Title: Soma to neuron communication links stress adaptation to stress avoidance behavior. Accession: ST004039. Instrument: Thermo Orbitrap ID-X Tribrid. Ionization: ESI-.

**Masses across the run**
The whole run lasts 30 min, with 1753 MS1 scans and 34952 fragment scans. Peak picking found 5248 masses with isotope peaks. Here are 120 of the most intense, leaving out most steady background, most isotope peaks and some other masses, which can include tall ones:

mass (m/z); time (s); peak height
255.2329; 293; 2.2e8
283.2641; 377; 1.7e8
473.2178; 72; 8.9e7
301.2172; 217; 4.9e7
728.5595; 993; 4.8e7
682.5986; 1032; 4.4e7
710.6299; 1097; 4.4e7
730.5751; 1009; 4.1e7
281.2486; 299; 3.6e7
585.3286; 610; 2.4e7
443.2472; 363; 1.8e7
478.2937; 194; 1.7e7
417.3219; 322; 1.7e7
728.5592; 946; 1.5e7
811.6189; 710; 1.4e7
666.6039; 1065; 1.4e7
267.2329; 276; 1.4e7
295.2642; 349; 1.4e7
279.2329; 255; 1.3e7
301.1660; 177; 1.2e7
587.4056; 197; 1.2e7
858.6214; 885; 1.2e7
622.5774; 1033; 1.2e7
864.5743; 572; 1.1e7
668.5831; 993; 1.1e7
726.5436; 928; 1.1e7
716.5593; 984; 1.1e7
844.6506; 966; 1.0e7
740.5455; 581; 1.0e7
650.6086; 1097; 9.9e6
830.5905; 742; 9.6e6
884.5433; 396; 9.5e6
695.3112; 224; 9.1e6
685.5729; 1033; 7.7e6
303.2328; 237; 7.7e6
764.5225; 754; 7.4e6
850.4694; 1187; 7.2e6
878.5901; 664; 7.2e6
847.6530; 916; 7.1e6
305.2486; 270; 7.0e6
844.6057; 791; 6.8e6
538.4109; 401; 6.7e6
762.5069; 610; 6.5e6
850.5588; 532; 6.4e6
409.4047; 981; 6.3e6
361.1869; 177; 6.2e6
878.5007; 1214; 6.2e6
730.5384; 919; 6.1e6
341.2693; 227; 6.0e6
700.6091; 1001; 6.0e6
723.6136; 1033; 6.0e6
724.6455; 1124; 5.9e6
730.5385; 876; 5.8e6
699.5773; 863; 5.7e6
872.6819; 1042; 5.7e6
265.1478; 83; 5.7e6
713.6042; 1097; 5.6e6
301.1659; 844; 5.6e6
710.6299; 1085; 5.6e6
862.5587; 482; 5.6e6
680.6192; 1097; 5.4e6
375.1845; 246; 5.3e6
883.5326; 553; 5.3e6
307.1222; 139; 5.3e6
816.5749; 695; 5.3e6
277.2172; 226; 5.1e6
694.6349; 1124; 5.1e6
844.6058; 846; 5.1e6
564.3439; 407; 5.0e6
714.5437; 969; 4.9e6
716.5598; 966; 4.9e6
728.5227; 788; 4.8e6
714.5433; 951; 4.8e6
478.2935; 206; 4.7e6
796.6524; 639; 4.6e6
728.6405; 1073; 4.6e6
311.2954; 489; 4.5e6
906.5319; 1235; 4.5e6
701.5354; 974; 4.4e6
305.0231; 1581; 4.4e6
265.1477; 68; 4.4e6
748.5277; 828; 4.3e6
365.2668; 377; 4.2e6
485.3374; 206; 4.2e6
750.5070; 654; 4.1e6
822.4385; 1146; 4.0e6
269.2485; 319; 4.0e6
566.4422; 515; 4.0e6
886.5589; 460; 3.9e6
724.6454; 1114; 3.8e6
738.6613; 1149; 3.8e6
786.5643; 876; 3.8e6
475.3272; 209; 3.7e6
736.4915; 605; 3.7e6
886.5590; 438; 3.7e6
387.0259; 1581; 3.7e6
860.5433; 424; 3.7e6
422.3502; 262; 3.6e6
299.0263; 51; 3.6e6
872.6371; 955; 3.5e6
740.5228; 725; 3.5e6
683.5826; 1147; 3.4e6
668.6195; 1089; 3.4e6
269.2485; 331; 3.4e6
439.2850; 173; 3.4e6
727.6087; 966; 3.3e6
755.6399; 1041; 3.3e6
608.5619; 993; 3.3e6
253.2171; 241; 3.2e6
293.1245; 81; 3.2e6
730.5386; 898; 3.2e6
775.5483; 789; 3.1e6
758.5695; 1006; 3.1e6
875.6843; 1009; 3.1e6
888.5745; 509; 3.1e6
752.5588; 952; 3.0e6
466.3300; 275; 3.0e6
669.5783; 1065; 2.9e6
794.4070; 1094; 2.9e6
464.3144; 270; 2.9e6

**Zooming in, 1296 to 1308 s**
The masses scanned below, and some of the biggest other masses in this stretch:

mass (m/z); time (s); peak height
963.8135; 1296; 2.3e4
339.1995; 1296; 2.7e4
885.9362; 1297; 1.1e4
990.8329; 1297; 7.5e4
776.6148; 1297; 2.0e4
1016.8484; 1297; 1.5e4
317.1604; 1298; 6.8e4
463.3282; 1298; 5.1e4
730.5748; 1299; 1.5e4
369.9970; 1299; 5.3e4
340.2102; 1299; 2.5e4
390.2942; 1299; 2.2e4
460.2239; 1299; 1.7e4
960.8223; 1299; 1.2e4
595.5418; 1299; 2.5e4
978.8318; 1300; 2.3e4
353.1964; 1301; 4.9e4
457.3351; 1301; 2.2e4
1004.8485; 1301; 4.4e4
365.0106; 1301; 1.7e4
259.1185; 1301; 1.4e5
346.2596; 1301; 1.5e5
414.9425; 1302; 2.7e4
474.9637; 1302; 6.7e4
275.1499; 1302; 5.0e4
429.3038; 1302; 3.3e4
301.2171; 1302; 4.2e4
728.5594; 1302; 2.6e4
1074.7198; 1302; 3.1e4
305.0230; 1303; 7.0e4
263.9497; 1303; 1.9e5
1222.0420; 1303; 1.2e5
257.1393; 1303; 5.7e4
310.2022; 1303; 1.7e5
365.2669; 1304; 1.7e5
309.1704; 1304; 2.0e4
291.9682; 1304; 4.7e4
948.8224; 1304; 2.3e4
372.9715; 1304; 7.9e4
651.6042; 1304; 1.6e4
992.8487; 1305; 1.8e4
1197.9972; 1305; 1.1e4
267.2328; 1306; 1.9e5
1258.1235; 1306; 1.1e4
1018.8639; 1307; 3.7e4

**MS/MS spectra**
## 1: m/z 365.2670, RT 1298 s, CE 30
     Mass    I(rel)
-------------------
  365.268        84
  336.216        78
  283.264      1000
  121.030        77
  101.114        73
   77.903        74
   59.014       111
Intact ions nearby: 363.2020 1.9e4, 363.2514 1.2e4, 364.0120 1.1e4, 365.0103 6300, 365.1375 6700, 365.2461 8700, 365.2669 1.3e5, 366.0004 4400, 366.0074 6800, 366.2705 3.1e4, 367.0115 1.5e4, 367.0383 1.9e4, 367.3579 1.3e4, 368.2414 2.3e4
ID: Tentative composition C20H38NaO4-. This ion alone may not settle the call. Confidence 0.82.
Peaks:
59.014 C2H3O2-
283.264 C18H35O2- (loss of C2H3NaO2)
365.268 precursor

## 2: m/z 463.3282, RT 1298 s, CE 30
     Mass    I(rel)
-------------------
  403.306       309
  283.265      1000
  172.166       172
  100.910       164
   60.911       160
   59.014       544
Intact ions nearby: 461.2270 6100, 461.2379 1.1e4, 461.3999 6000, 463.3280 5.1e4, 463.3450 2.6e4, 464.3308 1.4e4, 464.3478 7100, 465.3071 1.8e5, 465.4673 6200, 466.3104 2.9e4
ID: Tentative composition C24H47O8-. This scan alone may not settle the call.

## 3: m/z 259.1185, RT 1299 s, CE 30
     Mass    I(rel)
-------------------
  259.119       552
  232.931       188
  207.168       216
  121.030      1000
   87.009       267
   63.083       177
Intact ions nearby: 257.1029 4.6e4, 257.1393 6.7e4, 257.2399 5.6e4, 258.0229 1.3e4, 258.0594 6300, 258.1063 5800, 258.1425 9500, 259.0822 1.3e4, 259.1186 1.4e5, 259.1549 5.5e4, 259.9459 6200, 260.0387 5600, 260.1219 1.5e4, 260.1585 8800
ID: The ion is C12H19O6-. This scan alone may not settle the call. Confidence 0.95.
Peaks:
87.009 C3H3O3-
121.030 C7H5O2-
259.119 precursor

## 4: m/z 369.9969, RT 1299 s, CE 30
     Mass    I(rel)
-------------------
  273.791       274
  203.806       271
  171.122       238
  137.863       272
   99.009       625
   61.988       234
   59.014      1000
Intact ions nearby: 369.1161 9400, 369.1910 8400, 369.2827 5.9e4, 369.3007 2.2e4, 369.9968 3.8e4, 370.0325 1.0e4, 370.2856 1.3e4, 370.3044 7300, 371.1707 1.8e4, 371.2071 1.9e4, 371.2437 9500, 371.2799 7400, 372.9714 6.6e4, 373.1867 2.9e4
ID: No formula scored well. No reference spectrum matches. The spectrum may be mixed.

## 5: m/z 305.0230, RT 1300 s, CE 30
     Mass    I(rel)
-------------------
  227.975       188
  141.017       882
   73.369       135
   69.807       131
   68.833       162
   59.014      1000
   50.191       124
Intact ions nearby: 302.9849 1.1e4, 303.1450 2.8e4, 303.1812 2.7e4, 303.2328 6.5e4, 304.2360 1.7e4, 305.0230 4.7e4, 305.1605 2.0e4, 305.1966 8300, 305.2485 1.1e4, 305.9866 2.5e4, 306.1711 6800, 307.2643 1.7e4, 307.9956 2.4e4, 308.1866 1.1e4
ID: Likely salt cluster ion: C8H12O8Na3-. Confidence 0.97. The spectrum may be mixed.

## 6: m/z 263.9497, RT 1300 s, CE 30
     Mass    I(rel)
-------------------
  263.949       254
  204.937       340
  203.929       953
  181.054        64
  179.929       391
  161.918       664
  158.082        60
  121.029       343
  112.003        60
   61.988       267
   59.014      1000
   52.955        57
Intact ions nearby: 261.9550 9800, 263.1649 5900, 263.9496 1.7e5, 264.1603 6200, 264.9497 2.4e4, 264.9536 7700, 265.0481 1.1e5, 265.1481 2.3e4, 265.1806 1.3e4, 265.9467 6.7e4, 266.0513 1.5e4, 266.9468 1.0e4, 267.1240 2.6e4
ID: Reads as inorganic or metal-containing ion. This scan alone may not settle the call. Confidence 0.78.

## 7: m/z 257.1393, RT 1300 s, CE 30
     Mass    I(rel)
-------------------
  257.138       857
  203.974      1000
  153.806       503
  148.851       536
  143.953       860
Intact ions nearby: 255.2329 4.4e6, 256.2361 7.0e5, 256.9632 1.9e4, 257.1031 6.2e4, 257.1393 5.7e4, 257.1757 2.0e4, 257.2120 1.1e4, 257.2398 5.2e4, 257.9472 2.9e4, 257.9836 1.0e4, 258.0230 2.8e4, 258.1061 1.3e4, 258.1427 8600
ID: The ion is C13H21O5-. This scan alone may not settle the call. The spectrum may be mixed.

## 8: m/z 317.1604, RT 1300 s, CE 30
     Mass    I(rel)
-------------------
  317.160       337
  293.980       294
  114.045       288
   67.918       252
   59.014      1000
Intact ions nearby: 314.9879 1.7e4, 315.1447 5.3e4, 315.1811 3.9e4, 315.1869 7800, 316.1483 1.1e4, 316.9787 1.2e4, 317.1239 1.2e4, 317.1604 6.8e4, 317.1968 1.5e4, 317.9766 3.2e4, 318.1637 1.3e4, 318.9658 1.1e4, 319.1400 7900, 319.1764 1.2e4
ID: Tentative composition C15H25O7-. This scan alone may not settle the call. Confidence 0.82.
Peaks:
59.014 C2H3O2-
317.160 precursor

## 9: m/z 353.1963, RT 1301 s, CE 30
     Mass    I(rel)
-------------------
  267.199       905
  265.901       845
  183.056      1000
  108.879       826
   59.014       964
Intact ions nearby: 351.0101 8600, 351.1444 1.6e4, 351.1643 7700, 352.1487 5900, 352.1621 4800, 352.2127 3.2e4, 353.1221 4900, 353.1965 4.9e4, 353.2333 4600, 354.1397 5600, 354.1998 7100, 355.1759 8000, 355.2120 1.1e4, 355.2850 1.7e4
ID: The ion is C19H29O6-. This scan alone may not settle the call. Some main peaks are unassigned, so the spectrum may be mixed.

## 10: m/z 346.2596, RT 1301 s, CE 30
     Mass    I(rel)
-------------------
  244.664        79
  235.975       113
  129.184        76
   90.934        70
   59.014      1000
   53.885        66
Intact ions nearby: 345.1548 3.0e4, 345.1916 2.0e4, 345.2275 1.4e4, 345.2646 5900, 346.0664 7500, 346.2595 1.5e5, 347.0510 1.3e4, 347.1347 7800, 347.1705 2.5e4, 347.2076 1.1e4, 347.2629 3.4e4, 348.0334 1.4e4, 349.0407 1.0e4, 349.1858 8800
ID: The ion is C18H36NO5-. Confidence 0.93.
Peaks:
59.014 C2H3O2-

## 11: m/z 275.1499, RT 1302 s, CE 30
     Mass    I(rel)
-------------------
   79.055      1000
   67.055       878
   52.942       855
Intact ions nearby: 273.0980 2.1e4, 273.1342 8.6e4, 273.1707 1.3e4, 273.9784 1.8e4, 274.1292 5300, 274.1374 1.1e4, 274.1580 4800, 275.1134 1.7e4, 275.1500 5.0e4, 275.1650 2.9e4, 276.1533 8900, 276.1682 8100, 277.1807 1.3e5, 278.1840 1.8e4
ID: Tentative composition C13H23O6-. Confidence 0.70.
Peaks:
67.055 C5H7-
79.055 C6H7-

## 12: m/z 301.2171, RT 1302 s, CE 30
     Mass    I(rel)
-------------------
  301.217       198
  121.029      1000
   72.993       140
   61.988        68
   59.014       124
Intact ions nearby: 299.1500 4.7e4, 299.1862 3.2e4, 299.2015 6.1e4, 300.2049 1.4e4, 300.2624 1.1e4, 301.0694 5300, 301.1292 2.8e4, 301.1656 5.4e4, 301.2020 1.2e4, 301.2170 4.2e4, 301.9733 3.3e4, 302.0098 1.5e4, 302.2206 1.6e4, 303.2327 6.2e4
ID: Likely formula C20H30O2 ([M-H]-, ion C20H29O2-). Confidence 0.94.
Peaks:
59.014 C2H3O2-
121.029 C7H5O2-
301.217 precursor

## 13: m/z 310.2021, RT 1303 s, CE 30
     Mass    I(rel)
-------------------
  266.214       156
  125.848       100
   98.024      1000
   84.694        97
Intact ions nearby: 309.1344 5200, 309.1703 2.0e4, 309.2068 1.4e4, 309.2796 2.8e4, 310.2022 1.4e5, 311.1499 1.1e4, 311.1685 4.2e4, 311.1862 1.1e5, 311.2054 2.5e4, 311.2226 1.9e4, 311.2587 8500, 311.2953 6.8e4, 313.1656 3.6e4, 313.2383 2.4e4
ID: The ion is C17H28NO4-. Confidence 0.96.
Peaks:
98.024 C4H4NO2-

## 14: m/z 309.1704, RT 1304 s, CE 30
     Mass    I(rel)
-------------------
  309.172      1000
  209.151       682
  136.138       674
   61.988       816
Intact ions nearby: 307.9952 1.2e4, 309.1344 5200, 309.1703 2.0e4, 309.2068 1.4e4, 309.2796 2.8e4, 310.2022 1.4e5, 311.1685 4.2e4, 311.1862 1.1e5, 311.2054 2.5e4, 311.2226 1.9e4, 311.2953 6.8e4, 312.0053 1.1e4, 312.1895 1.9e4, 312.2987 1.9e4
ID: Tentative composition C17H25O5-. The spectrum may be mixed.

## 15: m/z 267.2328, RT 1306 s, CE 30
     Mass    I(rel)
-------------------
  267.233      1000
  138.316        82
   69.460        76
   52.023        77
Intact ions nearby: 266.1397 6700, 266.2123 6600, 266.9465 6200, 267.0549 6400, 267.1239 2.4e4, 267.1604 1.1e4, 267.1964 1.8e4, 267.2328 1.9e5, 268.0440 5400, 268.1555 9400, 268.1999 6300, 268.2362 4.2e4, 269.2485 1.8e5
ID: Tentative composition C17H31O2-. This scan alone may not settle the call.

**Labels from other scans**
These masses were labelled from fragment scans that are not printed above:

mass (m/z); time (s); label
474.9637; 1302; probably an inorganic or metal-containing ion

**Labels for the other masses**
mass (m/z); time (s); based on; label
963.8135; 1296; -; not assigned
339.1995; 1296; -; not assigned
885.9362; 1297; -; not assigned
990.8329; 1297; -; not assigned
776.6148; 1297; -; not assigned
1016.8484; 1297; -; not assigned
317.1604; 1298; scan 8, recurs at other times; tentatively C15H25O7- (perhaps background, or a peak's tail)
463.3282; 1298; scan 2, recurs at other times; tentatively C24H47O8- (perhaps background, or a peak's tail)
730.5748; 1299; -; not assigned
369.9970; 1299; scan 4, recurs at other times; not assigned (perhaps background, or a peak's tail)
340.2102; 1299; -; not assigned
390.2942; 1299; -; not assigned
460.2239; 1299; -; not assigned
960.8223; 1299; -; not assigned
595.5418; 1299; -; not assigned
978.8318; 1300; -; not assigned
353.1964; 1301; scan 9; probably C19H29O6- (the spectrum may be mixed)
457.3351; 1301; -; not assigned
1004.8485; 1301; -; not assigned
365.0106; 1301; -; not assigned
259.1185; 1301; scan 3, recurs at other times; probably C12H19O6- (perhaps background, or a peak's tail)
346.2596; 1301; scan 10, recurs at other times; C18H36NO5- (perhaps background, or a peak's tail)
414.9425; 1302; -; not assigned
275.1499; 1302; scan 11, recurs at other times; tentatively C13H23O6- (perhaps background, or a peak's tail)
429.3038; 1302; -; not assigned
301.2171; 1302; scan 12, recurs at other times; probably C20H30O2 [M-H]- (perhaps background, or a peak's tail)
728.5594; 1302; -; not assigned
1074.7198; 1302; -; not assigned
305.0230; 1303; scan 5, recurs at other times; probably a salt cluster ion (perhaps background, or a peak's tail)
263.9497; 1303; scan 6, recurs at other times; probably an inorganic or metal-containing ion (perhaps background, or a peak's tail)
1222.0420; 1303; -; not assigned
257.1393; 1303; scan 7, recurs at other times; probably C13H21O5- (the spectrum may be mixed) (perhaps background, or a peak's tail)
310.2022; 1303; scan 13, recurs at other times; C17H28NO4- (perhaps background, or a peak's tail)
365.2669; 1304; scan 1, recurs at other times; tentatively C20H38NaO4- (perhaps background, or a peak's tail)
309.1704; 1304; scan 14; tentatively C17H25O5- (the spectrum may be mixed)
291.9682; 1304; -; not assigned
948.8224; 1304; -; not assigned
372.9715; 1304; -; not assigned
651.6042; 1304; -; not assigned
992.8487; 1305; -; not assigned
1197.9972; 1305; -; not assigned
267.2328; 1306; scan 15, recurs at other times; tentatively C17H31O2- (perhaps background, or a peak's tail)
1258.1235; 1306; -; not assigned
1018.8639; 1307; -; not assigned